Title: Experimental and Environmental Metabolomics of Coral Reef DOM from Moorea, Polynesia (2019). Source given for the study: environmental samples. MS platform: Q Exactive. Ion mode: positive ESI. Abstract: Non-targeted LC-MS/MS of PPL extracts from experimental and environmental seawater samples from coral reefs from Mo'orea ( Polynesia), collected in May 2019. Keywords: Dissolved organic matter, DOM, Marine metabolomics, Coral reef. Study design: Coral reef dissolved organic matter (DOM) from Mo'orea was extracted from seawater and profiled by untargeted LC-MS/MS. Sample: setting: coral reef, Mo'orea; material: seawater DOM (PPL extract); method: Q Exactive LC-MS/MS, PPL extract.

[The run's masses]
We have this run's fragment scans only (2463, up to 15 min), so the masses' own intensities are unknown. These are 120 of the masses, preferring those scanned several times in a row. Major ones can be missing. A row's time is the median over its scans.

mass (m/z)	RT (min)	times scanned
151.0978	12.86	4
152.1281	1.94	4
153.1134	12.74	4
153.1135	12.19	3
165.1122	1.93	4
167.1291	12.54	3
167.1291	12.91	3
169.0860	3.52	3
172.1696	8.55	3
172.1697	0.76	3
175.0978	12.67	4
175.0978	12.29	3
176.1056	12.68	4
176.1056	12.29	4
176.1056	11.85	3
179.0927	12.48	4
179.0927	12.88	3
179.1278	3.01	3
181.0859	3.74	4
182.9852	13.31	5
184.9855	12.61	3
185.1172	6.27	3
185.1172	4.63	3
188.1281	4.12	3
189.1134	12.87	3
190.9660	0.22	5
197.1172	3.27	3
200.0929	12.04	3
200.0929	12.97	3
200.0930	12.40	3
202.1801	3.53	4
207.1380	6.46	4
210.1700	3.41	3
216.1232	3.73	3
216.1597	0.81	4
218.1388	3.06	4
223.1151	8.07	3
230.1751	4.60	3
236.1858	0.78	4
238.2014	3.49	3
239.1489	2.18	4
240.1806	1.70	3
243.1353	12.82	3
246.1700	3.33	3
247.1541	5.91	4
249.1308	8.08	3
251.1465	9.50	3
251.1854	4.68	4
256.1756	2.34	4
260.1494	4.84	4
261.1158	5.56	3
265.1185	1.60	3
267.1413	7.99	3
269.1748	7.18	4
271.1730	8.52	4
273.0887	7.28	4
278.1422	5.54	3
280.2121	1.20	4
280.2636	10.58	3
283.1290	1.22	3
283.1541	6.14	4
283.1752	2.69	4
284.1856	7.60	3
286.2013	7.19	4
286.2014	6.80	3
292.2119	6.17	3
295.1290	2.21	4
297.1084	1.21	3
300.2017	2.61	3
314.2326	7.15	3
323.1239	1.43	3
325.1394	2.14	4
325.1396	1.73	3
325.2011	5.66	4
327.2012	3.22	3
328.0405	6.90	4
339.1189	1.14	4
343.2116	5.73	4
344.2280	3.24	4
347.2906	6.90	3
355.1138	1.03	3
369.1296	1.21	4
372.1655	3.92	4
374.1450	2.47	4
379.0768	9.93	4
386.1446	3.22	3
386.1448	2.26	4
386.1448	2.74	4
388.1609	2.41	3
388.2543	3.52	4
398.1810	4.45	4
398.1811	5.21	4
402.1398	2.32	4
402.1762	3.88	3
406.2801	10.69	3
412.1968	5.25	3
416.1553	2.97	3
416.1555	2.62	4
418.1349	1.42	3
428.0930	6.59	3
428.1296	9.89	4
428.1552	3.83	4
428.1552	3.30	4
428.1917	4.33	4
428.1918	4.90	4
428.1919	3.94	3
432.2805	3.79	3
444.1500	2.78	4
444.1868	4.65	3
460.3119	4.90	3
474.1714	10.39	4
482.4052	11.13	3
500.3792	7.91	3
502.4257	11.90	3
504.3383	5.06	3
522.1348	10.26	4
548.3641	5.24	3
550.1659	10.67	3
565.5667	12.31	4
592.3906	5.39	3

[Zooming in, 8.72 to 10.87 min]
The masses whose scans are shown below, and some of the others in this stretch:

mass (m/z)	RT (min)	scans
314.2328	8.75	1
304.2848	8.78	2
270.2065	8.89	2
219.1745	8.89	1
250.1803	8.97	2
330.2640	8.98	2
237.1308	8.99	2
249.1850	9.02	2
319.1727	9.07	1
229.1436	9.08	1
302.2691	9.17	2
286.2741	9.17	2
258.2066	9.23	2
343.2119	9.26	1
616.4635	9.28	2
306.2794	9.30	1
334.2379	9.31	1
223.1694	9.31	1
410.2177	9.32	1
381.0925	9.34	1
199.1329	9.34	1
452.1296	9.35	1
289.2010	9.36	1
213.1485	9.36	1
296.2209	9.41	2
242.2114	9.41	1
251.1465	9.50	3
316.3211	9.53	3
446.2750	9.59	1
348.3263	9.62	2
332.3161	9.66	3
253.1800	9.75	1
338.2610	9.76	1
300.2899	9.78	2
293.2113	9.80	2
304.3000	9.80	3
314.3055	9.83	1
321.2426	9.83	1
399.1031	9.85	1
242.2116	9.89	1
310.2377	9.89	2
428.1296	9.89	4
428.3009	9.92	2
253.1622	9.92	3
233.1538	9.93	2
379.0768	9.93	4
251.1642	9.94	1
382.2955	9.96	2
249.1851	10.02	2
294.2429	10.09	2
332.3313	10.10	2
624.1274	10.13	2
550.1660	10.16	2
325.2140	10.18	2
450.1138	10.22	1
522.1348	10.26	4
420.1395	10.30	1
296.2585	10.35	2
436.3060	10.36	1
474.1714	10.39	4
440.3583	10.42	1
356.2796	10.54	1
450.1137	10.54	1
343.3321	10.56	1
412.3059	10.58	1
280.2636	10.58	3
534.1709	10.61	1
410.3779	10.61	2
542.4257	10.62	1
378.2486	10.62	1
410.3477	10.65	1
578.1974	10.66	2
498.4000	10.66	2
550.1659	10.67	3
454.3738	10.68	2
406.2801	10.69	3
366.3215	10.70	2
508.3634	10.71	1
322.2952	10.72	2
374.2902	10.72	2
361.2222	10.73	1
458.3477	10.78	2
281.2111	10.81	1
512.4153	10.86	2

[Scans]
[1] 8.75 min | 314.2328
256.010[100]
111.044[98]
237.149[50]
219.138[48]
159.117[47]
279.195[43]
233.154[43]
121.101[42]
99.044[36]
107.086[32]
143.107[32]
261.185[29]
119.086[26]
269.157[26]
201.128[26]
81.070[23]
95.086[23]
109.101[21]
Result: Likely formula C17H28O4 ([M+NH4]+, ion C17H32NO4+).
Annotated peaks:
  279.195: C17H27O3+ loss of H2O + NH3
  261.185: C17H25O2+ loss of 2 H2O + NH3
  237.149: C14H21O3+
  233.154: C15H21O2+
  219.138: C14H19O2+
  201.128: C14H17O+
  159.117: C12H15+
  143.107: C8H15O2+ loss of C9H17NO2
  119.086: C9H11+
  111.044: C6H7O2+
  109.101: C8H13+
  107.086: C8H11+
  99.044: C5H7O2+
  95.086: C7H11+
  81.070: C6H9+

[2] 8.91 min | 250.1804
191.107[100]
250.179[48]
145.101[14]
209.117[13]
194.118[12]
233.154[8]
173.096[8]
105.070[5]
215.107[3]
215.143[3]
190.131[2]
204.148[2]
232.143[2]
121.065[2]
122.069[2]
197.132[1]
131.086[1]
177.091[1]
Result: Ion formula C15H24NO2+; adduct and structure open.
Annotated peaks:
  250.179: C15H24NO2+ precursor
  233.154: C15H21O2+ loss of NH3
  194.118: C11H16NO2+ loss of C4H8
  191.107: C12H15O2+ loss of C3H9N
  173.096: C12H13O+
  145.101: C11H13+ loss of C4H11NO2
  105.070: C8H9+ loss of C7H15NO2

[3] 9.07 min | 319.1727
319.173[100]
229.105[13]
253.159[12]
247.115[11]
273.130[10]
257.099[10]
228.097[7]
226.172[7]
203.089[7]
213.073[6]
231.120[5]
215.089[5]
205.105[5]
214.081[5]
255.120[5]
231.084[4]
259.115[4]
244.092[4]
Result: Level 4: C19H26O2S | [M+H]+.
Annotated peaks:
  319.173: C19H27O2S+ precursor
  273.130: C17H21OS+ loss of C2H6O
  259.115: C16H19OS+ loss of C3H8O
  257.099: C16H17OS+
  255.120: C17H19S+
  253.159: C18H21O+
  247.115: C15H19OS+ loss of C4H8O
  244.092: C15H16OS+•
  231.120: C15H19S+ loss of C4H8O2
  231.084: C14H15OS+ loss of C5H12O
  229.105: C15H17S+ loss of C4H10O2
  228.097: C15H16S+•
  226.172: C17H22+•
  215.089: C14H15S+ loss of C5H12O2
  214.081: C14H14S+•
  205.105: C13H17S+ loss of C6H10O2
  203.089: C13H15S+ loss of C6H12O2

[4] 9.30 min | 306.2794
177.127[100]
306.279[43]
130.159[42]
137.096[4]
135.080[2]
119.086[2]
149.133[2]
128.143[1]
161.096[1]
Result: Likely formula C20H35NO ([M+H]+, ion C20H36NO+). Class: Benzene and substituted derivatives.
Annotated peaks:
  306.279: C20H36NO+ precursor
  177.127: C12H17O+ loss of C8H19N
  130.159: C8H20N+ loss of C12H16O
Ranked candidates for C20H35NO [M+H]+:
  2-tert-butyl-6-[(dibutylamino)methyl]-4-methylphenol, CCCCN(CCCC)Cc1cc(C)cc(C(C)(C)C)c1O (34%)
  2-tert-butyl-4-[(dibutylamino)methyl]-6-methylphenol, CCCCN(CCCC)Cc1cc(C)c(O)c(C(C)(C)C)c1 (4%)
  not listed (62%)

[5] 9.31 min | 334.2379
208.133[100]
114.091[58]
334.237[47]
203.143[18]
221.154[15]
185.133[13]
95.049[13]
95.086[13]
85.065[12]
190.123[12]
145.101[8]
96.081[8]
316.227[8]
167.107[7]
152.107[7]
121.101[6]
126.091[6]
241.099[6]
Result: Ion formula C20H32NO3+; adduct and structure open.
Annotated peaks:
  334.237: C20H32NO3+ precursor
  316.227: C20H30NO2+ loss of H2O
  221.154: C14H21O2+ loss of C6H11NO
  208.133: C12H18NO2+ loss of C8H14O
  203.143: C14H19O+ loss of C6H13NO2
  190.123: C12H16NO+ loss of C8H16O2
  185.133: C14H17+ loss of C6H15NO3
  167.107: C10H15O2+ loss of C10H17NO
  152.107: C9H14NO+ loss of C11H18O2
  145.101: C11H13+ loss of C9H19NO3
  126.091: C7H12NO+
  114.091: C6H12NO+
  96.081: C6H10N+
  95.086: C7H11+
  95.049: C6H7O+
  85.065: C5H9O+

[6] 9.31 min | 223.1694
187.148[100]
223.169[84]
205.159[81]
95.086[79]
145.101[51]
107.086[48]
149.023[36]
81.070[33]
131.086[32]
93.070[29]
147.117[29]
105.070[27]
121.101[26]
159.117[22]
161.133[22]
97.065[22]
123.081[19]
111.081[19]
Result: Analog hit: 5-hydroxyculmorin | CC1(C)C(O)CCC2(C)C3C(O)CC2(C)C(O)C31 | [M+H-H2O]+ | delta -14.0157 | -CH2. Ion formula C14H23O2+. The scaffold is a hypothesis.
Annotated peaks:
  223.169: C14H23O2+ precursor
  205.159: C14H21O+ loss of H2O
  187.148: C14H19+ loss of 2 H2O
  161.133: C12H17+ loss of C2H6O2
  159.117: C12H15+
  147.117: C11H15+ loss of C3H8O2
  145.101: C11H13+
  123.081: C8H11O+ loss of C6H12O
  111.081: C7H11O+ loss of C7H12O
  107.086: C8H11+ loss of C6H12O2
  105.070: C8H9+ loss of C6H14O2
  97.065: C6H9O+ loss of C8H14O
  95.086: C7H11+ loss of C7H12O2
  93.070: C7H9+ loss of C7H14O2
  81.070: C6H9+ loss of C8H14O2

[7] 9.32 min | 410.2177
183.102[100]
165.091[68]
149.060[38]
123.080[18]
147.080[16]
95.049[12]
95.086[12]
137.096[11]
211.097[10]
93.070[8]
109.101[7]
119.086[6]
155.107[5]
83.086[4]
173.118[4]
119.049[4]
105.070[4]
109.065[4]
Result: Likely formula C21H28O7 ([M+NH4]+, ion C21H32NO7+).
Annotated peaks:
  211.097: C11H15O4+ loss of C10H17NO3
  183.102: C10H15O3+
  173.118: C9H17O3+
  165.091: C10H13O2+
  155.107: C9H15O2+
  149.060: C9H9O2+
  147.080: C10H11O+
  137.096: C9H13O+
  123.080: C8H11O+
  119.086: C9H11+
  119.049: C8H7O+
  109.101: C8H13+
  109.065: C7H9O+
  105.070: C8H9+
  95.086: C7H11+
  95.049: C6H7O+
  93.070: C7H9+
  83.086: C6H11+

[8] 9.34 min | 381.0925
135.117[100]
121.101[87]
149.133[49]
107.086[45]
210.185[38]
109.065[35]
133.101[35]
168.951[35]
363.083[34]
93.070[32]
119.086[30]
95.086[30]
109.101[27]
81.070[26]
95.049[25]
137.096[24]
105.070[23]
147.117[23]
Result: Best formula C16H16N2O9 as [M+H]+; not identified further.
Annotated peaks:
  363.083: C16H15N2O8+ loss of H2O
  137.096: C9H13O+
  133.101: C10H13+
  119.086: C9H11+
  109.101: C8H13+
  109.065: C7H9O+
  107.086: C8H11+
  105.070: C8H9+
  95.086: C7H11+
  95.049: C6H7O+
  93.070: C7H9+
  81.070: C6H9+

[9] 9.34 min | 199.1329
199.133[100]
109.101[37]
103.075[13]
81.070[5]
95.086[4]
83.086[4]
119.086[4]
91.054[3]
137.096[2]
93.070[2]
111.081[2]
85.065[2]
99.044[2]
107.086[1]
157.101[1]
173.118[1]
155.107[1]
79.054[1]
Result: Level 3: related to FA 9:2, with +C2H4O (+44.0262 Da). Ion C11H19O3+, neutral C11H18O3. Treat the relationship as a lead only.
Annotated peaks:
  199.133: C11H19O3+ precursor
  155.107: C9H15O2+ loss of C2H4O
  137.096: C9H13O+ loss of C2H6O2
  119.086: C9H11+
  111.081: C7H11O+ loss of C4H8O2
  109.101: C8H13+ loss of C3H6O3
  107.086: C8H11+ loss of C3H8O3
  103.075: C5H11O2+ loss of C6H8O
  99.044: C5H7O2+ loss of C6H12O
  95.086: C7H11+ loss of C4H8O3
  93.070: C7H9+ loss of C4H10O3
  91.054: C7H7+
  85.065: C5H9O+ loss of C6H10O2
  83.086: C6H11+ loss of C5H8O3
  81.070: C6H9+ loss of C5H10O3
  79.054: C6H7+ loss of C5H12O3

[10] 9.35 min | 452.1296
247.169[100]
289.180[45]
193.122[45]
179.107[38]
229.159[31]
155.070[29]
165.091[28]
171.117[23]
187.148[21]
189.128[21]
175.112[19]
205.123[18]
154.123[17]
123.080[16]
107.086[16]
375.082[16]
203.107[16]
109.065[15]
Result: Small ions: 171.117 C13H15+, 155.070 C8H11O3+, 154.123 C9H16NO+, 123.080 C8H11O+, 109.065 C7H9O+, 107.086 C8H11+.

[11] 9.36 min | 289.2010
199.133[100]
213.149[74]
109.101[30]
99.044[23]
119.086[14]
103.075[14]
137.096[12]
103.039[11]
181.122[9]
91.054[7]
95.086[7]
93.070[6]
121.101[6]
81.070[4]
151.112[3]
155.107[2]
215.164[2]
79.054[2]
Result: Likely formula C15H28O5 ([M+H]+, ion C15H29O5+).
Annotated peaks:
  213.149: C12H21O3+ loss of C3H8O2
  199.133: C11H19O3+ loss of C4H10O2
  137.096: C9H13O+
  119.086: C9H11+
  109.101: C8H13+ loss of C7H16O5
  103.075: C5H11O2+ loss of C10H18O3
  103.039: C4H7O3+ loss of C11H22O2
  99.044: C5H7O2+ loss of C10H22O3
  95.086: C7H11+ loss of C8H18O5
  93.070: C7H9+
  91.054: C7H7+
  81.070: C6H9+

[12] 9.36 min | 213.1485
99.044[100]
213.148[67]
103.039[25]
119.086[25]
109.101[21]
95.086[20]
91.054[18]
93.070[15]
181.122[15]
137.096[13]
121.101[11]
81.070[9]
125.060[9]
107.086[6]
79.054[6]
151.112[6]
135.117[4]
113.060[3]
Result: Ion formula C12H21O3+; adduct and structure open.
Annotated peaks:
  213.148: C12H21O3+ precursor
  181.122: C11H17O2+ loss of CH4O
  151.112: C10H15O+ loss of C2H6O2
  137.096: C9H13O+ loss of C3H8O2
  135.117: C10H15+ loss of C2H6O3
  125.060: C7H9O2+ loss of C5H12O
  119.086: C9H11+
  109.101: C8H13+ loss of C4H8O3
  107.086: C8H11+ loss of C4H10O3
  103.039: C4H7O3+ loss of C8H14
  99.044: C5H7O2+ loss of C7H14O
  95.086: C7H11+ loss of C5H10O3
  93.070: C7H9+ loss of C5H12O3
  91.054: C7H7+
  81.070: C6H9+ loss of C6H12O3
  79.054: C6H7+ loss of C6H14O3

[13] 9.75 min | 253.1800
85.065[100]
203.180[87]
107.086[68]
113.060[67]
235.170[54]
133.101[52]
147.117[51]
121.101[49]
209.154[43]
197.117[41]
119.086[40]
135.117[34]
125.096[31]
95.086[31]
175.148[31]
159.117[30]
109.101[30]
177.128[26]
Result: Level 3: related to the [M+H]+ ion of b-Caryophyllene oxide, C=C1CCC2OC2(C)CCC2C1CC2(C)C, with +O2 (+31.9898 Da). Formula C15H24O3, [M+H]+. The formula is firmer than the structure.
Annotated peaks:
  235.170: C15H23O2+ loss of H2O
  209.154: C13H21O2+ loss of C2H4O
  197.117: C11H17O3+ loss of C4H8
  175.148: C13H19+ loss of C2H6O3
  159.117: C12H15+
  147.117: C11H15+ loss of C4H10O3
  135.117: C10H15+ loss of C5H10O3
  133.101: C10H13+ loss of C5H12O3
  125.096: C8H13O+ loss of C7H12O2
  119.086: C9H11+ loss of C6H14O3
  113.060: C6H9O2+ loss of C9H16O
  109.101: C8H13+ loss of C7H12O3
  107.086: C8H11+ loss of C7H14O3
  95.086: C7H11+ loss of C8H14O3
  85.065: C5H9O+ loss of C10H16O2

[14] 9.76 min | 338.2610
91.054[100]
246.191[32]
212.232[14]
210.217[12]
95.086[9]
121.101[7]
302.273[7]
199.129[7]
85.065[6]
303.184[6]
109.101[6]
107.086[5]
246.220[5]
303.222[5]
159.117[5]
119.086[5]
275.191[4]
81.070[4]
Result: Ion formula C21H37ClN+; adduct and structure open. Class: Benzene and substituted derivatives. A better scan would help confirm this.
Annotated peaks:
  159.117: C12H15+
  119.086: C9H11+
  109.101: C8H13+
  107.086: C8H11+
  95.086: C7H11+
  91.054: C7H7+
  81.070: C6H9+

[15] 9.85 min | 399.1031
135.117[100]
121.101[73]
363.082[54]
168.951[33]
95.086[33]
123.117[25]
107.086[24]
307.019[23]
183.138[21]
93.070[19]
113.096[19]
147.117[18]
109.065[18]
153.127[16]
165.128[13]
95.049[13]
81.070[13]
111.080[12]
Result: Formula C16H18N2O10 ([M+H]+), rings plus double bonds: 9. No structure assigned.
Annotated peaks:
  363.082: C16H15N2O8+ loss of 2 H2O
  147.117: C11H15+
  135.117: C10H15+
  123.117: C9H15+
  113.096: C7H13O+
  111.080: C7H11O+
  109.065: C7H9O+
  107.086: C8H11+
  95.086: C7H11+
  95.049: C6H7O+
  93.070: C7H9+
  81.070: C6H9+

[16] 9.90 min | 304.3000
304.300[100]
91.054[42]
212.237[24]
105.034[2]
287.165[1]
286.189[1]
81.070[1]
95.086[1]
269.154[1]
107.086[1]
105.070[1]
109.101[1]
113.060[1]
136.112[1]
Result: Benzododecinium, CCCCCCCCCCCC[N+](C)(C)Cc1ccccc1 or a close isomer (C21H38N, [M]+). Class: Benzene and substituted derivatives.
Annotated peaks:
  304.300: C21H38N+ precursor
  212.237: C14H30N+ loss of C7H8
  91.054: C7H7+

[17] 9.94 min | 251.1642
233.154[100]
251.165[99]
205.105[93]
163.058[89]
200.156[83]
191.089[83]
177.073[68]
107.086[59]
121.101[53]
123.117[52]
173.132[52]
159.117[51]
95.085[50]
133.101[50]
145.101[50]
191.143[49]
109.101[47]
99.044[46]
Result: Likely formula C15H22O3 ([M+H]+, ion C15H23O3+).
Annotated peaks:
  251.165: C15H23O3+ precursor
  233.154: C15H21O2+ loss of H2O
  191.143: C13H19O+ loss of C2H4O2
  173.132: C13H17+ loss of C2H6O3
  159.117: C12H15+ loss of C3H8O3
  145.101: C11H13+ loss of C4H10O3
  133.101: C10H13+ loss of C5H10O3
  123.117: C9H15+ loss of C6H8O3
  109.101: C8H13+ loss of C7H10O3
  107.086: C8H11+ loss of C7H12O3
  99.044: C5H7O2+ loss of C10H16O
  95.085: C7H11+ loss of C8H12O3

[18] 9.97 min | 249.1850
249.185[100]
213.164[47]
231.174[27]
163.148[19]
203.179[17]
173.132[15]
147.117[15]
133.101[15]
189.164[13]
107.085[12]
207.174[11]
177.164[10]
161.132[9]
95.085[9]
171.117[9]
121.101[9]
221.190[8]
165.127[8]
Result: Ion formula C16H25O2+; adduct and structure open.
Annotated peaks:
  249.185: C16H25O2+ precursor
  231.174: C16H23O+ loss of H2O
  221.190: C15H25O+ loss of CO
  213.164: C16H21+ loss of 2 H2O
  207.174: C14H23O+ loss of C2H2O
  203.179: C15H23+ loss of CH2O2
  189.164: C14H21+ loss of C2H4O2
  177.164: C13H21+ loss of C3H4O2
  173.132: C13H17+ loss of C3H8O2
  171.117: C13H15+
  165.127: C11H17O+ loss of C5H8O
  163.148: C12H19+ loss of C4H6O2
  161.132: C12H17+ loss of C4H8O2
  147.117: C11H15+ loss of C5H10O2
  133.101: C10H13+ loss of C6H12O2
  107.085: C8H11+ loss of C8H14O2
  95.085: C7H11+ loss of C9H14O2

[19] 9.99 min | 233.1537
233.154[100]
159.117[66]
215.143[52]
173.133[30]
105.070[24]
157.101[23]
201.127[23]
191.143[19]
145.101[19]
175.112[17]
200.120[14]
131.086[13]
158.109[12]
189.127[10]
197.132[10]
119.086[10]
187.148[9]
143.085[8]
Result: Ion formula C15H21O2+; adduct and structure open.
Annotated peaks:
  233.154: C15H21O2+ precursor
  215.143: C15H19O+ loss of H2O
  201.127: C14H17O+ loss of CH4O
  200.120: C14H16O+•
  197.132: C15H17+ loss of 2 H2O
  191.143: C13H19O+ loss of C2H2O
  189.127: C13H17O+ loss of C2H4O
  187.148: C14H19+ loss of CH2O2
  175.112: C12H15O+ loss of C3H6O
  173.133: C13H17+ loss of C2H4O2
  159.117: C12H15+ loss of C3H6O2
  158.109: C12H14+•
  157.101: C12H13+ loss of C3H8O2
  145.101: C11H13+ loss of C4H8O2
  143.085: C11H11+ loss of C4H10O2
  131.086: C10H11+ loss of C5H10O2
  119.086: C9H11+ loss of C6H10O2
  105.070: C8H9+ loss of C7H12O2

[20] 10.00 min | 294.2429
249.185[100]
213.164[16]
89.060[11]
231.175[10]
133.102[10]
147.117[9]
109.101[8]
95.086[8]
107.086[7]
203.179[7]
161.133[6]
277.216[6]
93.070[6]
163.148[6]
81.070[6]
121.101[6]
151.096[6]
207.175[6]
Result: Ion formula C18H32NO2+; adduct and structure open.
Annotated peaks:
  277.216: C18H29O2+ loss of NH3
  249.185: C16H25O2+ loss of C2H7N
  231.175: C16H23O+
  213.164: C16H21+
  207.175: C14H23O+ loss of C4H9NO
  203.179: C15H23+ loss of C3H9NO2
  163.148: C12H19+ loss of C6H13NO2
  161.133: C12H17+ loss of C6H15NO2
  147.117: C11H15+ loss of C7H17NO2
  133.102: C10H13+ loss of C8H19NO2
  109.101: C8H13+ loss of C10H19NO2
  107.086: C8H11+ loss of C10H21NO2
  95.086: C7H11+ loss of C11H21NO2
  93.070: C7H9+
  81.070: C6H9+

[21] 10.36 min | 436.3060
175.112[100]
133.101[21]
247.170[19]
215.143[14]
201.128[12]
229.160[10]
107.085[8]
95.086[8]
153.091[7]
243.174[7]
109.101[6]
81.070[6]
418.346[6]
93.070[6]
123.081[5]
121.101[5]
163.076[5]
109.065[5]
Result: Tentative composition C25H42NO5+.
Annotated peaks:
  247.170: C16H23O2+ loss of C9H19NO3
  243.174: C17H23O+ loss of C8H19NO4
  229.160: C16H21O+
  215.143: C15H19O+
  201.128: C14H17O+
  175.112: C12H15O+
  163.076: C10H11O2+
  153.091: C9H13O2+
  133.101: C10H13+
  123.081: C8H11O+
  109.101: C8H13+
  109.065: C7H9O+
  107.085: C8H11+
  95.086: C7H11+
  93.070: C7H9+
  81.070: C6H9+

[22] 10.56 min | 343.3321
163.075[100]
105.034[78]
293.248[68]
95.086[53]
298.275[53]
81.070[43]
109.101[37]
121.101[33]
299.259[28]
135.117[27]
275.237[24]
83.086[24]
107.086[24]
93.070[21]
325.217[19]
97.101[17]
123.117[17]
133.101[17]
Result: Precursor loses C2H7N to 298.275. Small ions: 135.117 C10H15+, 133.101 C10H13+, 123.117 C9H15+, 109.101 C8H13+, 107.086 C8H11+, 97.101 C7H13+, 95.086 C7H11+, 93.070 C7H9+, 83.086 C6H11+, 81.070 C6H9+.

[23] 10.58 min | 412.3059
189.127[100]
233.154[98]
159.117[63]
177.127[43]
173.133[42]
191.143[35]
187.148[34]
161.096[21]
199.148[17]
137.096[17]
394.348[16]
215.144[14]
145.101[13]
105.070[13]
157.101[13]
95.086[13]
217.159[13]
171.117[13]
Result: Ion formula C23H42NO5+; adduct and structure open. A better scan would help confirm this.
Annotated peaks:
  217.159: C15H21O+
  215.144: C15H19O+
  199.148: C15H19+
  191.143: C13H19O+
  189.127: C13H17O+
  187.148: C14H19+
  177.127: C12H17O+
  173.133: C13H17+
  171.117: C13H15+
  161.096: C11H13O+
  159.117: C12H15+
  157.101: C12H13+
  145.101: C11H13+
  137.096: C9H13O+
  105.070: C8H9+
  95.086: C7H11+

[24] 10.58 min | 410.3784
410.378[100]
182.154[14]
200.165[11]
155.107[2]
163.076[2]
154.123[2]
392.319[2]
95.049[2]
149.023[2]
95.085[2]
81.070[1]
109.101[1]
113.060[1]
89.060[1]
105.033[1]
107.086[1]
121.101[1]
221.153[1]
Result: Small ions: 155.107 C9H15O2+, 154.123 C9H16NO+, 113.060 C6H9O2+, 109.101 C8H13+, 107.086 C8H11+, 95.085 C7H11+, 95.049 C6H7O+, 89.060 C4H9O2+, 81.070 C6H9+.

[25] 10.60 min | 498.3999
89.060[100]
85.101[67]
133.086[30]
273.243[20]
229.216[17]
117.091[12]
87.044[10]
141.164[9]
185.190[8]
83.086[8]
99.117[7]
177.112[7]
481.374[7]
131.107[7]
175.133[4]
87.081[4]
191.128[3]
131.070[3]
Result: [M+NH4]+ of C25H52O8; a weak lead is CCCCCCCCCCCOCCOCCOCCOCCOCCOCCOCCO or something close to it. Class: Organooxygen compounds.
Annotated peaks:
  481.374: C25H53O8+ loss of NH3
  273.243: C16H33O3+
  229.216: C14H29O2+
  185.190: C12H25O+
  177.112: C8H17O4+
  175.133: C9H19O3+
  141.164: C10H21+
  133.086: C6H13O3+
  131.107: C7H15O2+
  117.091: C6H13O2+
  99.117: C7H15+
  89.060: C4H9O2+
  87.044: C4H7O2+
  85.101: C6H13+
  83.086: C6H11+

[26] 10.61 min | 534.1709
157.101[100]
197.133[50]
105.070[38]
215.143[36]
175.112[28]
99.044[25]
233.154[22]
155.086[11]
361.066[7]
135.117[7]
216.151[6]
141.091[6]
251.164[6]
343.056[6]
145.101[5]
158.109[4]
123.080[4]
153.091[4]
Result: Small ions: 157.101 C12H13+, 155.086 C12H11+, 145.101 C11H13+, 141.091 C8H13O2+, 135.117 C10H15+, 105.070 C8H9+, 99.044 C5H7O2+. Ranked ion formulas (unconfirmed): C36H24NO4+, score 0.22.

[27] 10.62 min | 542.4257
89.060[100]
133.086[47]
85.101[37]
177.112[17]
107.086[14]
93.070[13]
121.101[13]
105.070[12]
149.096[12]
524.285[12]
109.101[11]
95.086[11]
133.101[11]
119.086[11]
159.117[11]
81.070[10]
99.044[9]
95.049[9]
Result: Likely formula C27H56O9 ([M+NH4]+, ion C27H60NO9+). A better scan would help confirm this.
Annotated peaks:
  177.112: C8H17O4+
  159.117: C12H15+
  149.096: C10H13O+
  133.101: C10H13+
  133.086: C6H13O3+
  119.086: C9H11+
  109.101: C8H13+
  107.086: C8H11+
  105.070: C8H9+
  99.044: C5H7O2+
  95.086: C7H11+
  95.049: C6H7O+
  93.070: C7H9+
  89.060: C4H9O2+
  85.101: C6H13+
  81.070: C6H9+

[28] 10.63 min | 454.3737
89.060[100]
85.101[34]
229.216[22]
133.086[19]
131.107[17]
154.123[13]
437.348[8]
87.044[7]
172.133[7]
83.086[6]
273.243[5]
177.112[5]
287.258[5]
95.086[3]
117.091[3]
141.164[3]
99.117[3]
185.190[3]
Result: [M+NH4]+ of C23H48O7; a weak lead is CCCCCCCCCCCOCCOCCOCCOCCOCCOCCO or something close to it. Class: Organooxygen compounds.
Annotated peaks:
  437.348: C23H49O7+ loss of NH3
  229.216: C14H29O2+
  177.112: C8H17O4+
  172.133: C9H18NO2+
  154.123: C9H16NO+
  133.086: C6H13O3+
  131.107: C7H15O2+
  89.060: C4H9O2+
  87.044: C4H7O2+
  85.101: C6H13+
  83.086: C6H11+

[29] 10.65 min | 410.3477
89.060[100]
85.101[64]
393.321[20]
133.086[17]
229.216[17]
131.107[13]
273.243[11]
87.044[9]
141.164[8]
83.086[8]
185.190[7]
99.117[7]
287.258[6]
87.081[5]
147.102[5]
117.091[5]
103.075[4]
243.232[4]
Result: [M+NH4]+ of C21H44O6; a weak lead is 2-[2-[2-[2-(2-undecoxyethoxy)ethoxy]ethoxy]ethoxy]ethanol, CCCCCCCCCCCOCCOCCOCCOCCOCCO or something close to it. Class: Organooxygen compounds.
Annotated peaks:
  393.321: C21H45O6+ loss of NH3
  185.190: C12H25O+
  147.102: C7H15O3+
  141.164: C10H21+
  131.107: C7H15O2+
  117.091: C6H13O2+
  99.117: C7H15+
  87.081: C5H11O+
  87.044: C4H7O2+
  85.101: C6H13+
  83.086: C6H11+

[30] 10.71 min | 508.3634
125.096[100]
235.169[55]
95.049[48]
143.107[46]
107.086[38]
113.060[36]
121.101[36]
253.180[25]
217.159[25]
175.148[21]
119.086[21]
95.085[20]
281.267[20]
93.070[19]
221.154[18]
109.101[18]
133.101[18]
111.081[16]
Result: Ion formula C29H50NO6+; adduct and structure open.
Annotated peaks:
  253.180: C15H25O3+
  235.169: C15H23O2+
  221.154: C14H21O2+
  217.159: C15H21O+
  175.148: C13H19+
  143.107: C8H15O2+
  133.101: C10H13+
  125.096: C8H13O+
  119.086: C9H11+
  113.060: C6H9O2+
  111.081: C7H11O+
  109.101: C8H13+
  107.086: C8H11+
  95.085: C7H11+
  95.049: C6H7O+
  93.070: C7H9+

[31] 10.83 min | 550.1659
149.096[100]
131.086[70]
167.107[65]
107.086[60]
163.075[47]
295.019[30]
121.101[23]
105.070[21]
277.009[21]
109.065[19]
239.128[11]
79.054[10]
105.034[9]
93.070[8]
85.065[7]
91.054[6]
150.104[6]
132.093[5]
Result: Small ions: 167.107 C10H15O2+, 149.096 C10H13O+, 131.086 C10H11+, 109.065 C7H9O+, 107.086 C8H11+, 105.070 C8H9+, 93.070 C7H9+, 91.054 C7H7+, 85.065 C5H9O+, 79.054 C6H7+. Ranked ion formulas (unconfirmed): C20H34NNaO13P+, score 0.21.

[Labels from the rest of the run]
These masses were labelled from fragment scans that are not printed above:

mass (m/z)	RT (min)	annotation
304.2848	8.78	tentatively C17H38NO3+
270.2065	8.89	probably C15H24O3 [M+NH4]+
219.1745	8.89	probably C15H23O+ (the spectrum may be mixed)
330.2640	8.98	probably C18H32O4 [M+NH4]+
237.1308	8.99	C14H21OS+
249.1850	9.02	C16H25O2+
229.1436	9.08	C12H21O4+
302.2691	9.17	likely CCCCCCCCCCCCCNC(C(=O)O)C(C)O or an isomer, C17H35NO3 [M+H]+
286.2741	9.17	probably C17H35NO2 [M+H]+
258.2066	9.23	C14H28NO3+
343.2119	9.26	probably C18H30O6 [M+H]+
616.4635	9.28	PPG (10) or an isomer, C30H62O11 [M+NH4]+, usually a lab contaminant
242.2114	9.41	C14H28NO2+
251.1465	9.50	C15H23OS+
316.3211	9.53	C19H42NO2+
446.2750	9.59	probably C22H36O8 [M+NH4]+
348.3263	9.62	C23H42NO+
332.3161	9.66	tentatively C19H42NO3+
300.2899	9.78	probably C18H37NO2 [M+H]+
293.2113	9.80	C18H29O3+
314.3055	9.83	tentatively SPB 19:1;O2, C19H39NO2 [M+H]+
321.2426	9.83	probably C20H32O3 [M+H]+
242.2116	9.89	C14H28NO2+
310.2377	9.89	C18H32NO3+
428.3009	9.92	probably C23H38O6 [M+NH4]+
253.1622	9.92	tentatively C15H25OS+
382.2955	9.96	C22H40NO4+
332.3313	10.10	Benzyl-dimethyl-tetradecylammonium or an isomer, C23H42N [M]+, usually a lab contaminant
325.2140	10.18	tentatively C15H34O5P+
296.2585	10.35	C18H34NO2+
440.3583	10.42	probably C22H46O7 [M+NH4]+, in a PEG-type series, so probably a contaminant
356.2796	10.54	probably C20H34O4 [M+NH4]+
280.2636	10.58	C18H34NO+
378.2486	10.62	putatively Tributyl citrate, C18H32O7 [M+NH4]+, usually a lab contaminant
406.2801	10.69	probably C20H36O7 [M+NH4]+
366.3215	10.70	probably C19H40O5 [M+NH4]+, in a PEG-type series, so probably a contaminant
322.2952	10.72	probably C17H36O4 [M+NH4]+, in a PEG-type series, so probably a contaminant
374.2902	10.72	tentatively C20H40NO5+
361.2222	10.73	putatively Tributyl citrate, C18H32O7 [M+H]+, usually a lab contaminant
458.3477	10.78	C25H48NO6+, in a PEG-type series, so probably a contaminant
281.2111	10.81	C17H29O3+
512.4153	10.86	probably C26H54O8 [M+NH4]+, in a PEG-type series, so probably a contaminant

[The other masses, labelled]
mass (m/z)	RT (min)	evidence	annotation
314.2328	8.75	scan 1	probably C17H28O4 [M+NH4]+
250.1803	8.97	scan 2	C15H24NO2+
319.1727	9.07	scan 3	probably C19H26O2S [M+H]+
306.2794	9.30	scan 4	probably C20H35NO [M+H]+
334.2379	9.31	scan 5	C20H32NO3+
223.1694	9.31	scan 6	C14H23O2+
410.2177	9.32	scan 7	probably C21H28O7 [M+NH4]+
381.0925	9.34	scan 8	probably C16H16N2O9 [M+H]+
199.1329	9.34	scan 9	C11H19O3+
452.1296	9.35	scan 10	unassigned
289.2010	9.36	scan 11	probably C15H28O5 [M+H]+
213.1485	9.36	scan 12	C12H21O3+
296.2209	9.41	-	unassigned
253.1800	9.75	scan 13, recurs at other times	probably C15H24O3 [M+H]+ (perhaps background, or a peak's tail)
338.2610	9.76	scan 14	probably C21H37ClN+
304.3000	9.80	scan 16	Benzododecinium or an isomer, C21H38N [M]+, usually a lab contaminant
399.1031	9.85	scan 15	probably C16H18N2O10 [M+H]+
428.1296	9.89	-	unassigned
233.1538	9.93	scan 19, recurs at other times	C15H21O2+ (perhaps background, or a peak's tail)
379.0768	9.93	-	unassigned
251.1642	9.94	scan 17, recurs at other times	probably C15H22O3 [M+H]+ (perhaps background, or a peak's tail)
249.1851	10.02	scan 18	C16H25O2+
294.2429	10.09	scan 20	C18H32NO2+
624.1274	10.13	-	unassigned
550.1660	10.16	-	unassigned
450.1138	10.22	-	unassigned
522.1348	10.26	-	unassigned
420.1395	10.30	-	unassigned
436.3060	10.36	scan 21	tentatively C25H42NO5+
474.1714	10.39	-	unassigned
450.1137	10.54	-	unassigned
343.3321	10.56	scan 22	unassigned
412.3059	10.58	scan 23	probably C23H42NO5+
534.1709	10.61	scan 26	unassigned
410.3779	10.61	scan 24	unassigned
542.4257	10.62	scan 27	probably C27H56O9 [M+NH4]+, in a PEG-type series, so probably a contaminant
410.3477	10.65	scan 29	tentatively 2-[2-[2-[2-(2-undecoxyethoxy)ethoxy]ethoxy]ethoxy]ethanol or an isomer, C21H44O6 [M+NH4]+, usually a lab contaminant
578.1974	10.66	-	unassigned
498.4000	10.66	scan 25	tentatively CCCCCCCCCCCOCCOCCOCCOCCOCCOCCOCCO or an isomer, C25H52O8 [M+NH4]+, usually a lab contaminant
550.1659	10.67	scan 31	unassigned
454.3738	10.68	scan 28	tentatively CCCCCCCCCCCOCCOCCOCCOCCOCCOCCO or an isomer, C23H48O7 [M+NH4]+, usually a lab contaminant
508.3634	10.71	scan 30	C29H50NO6+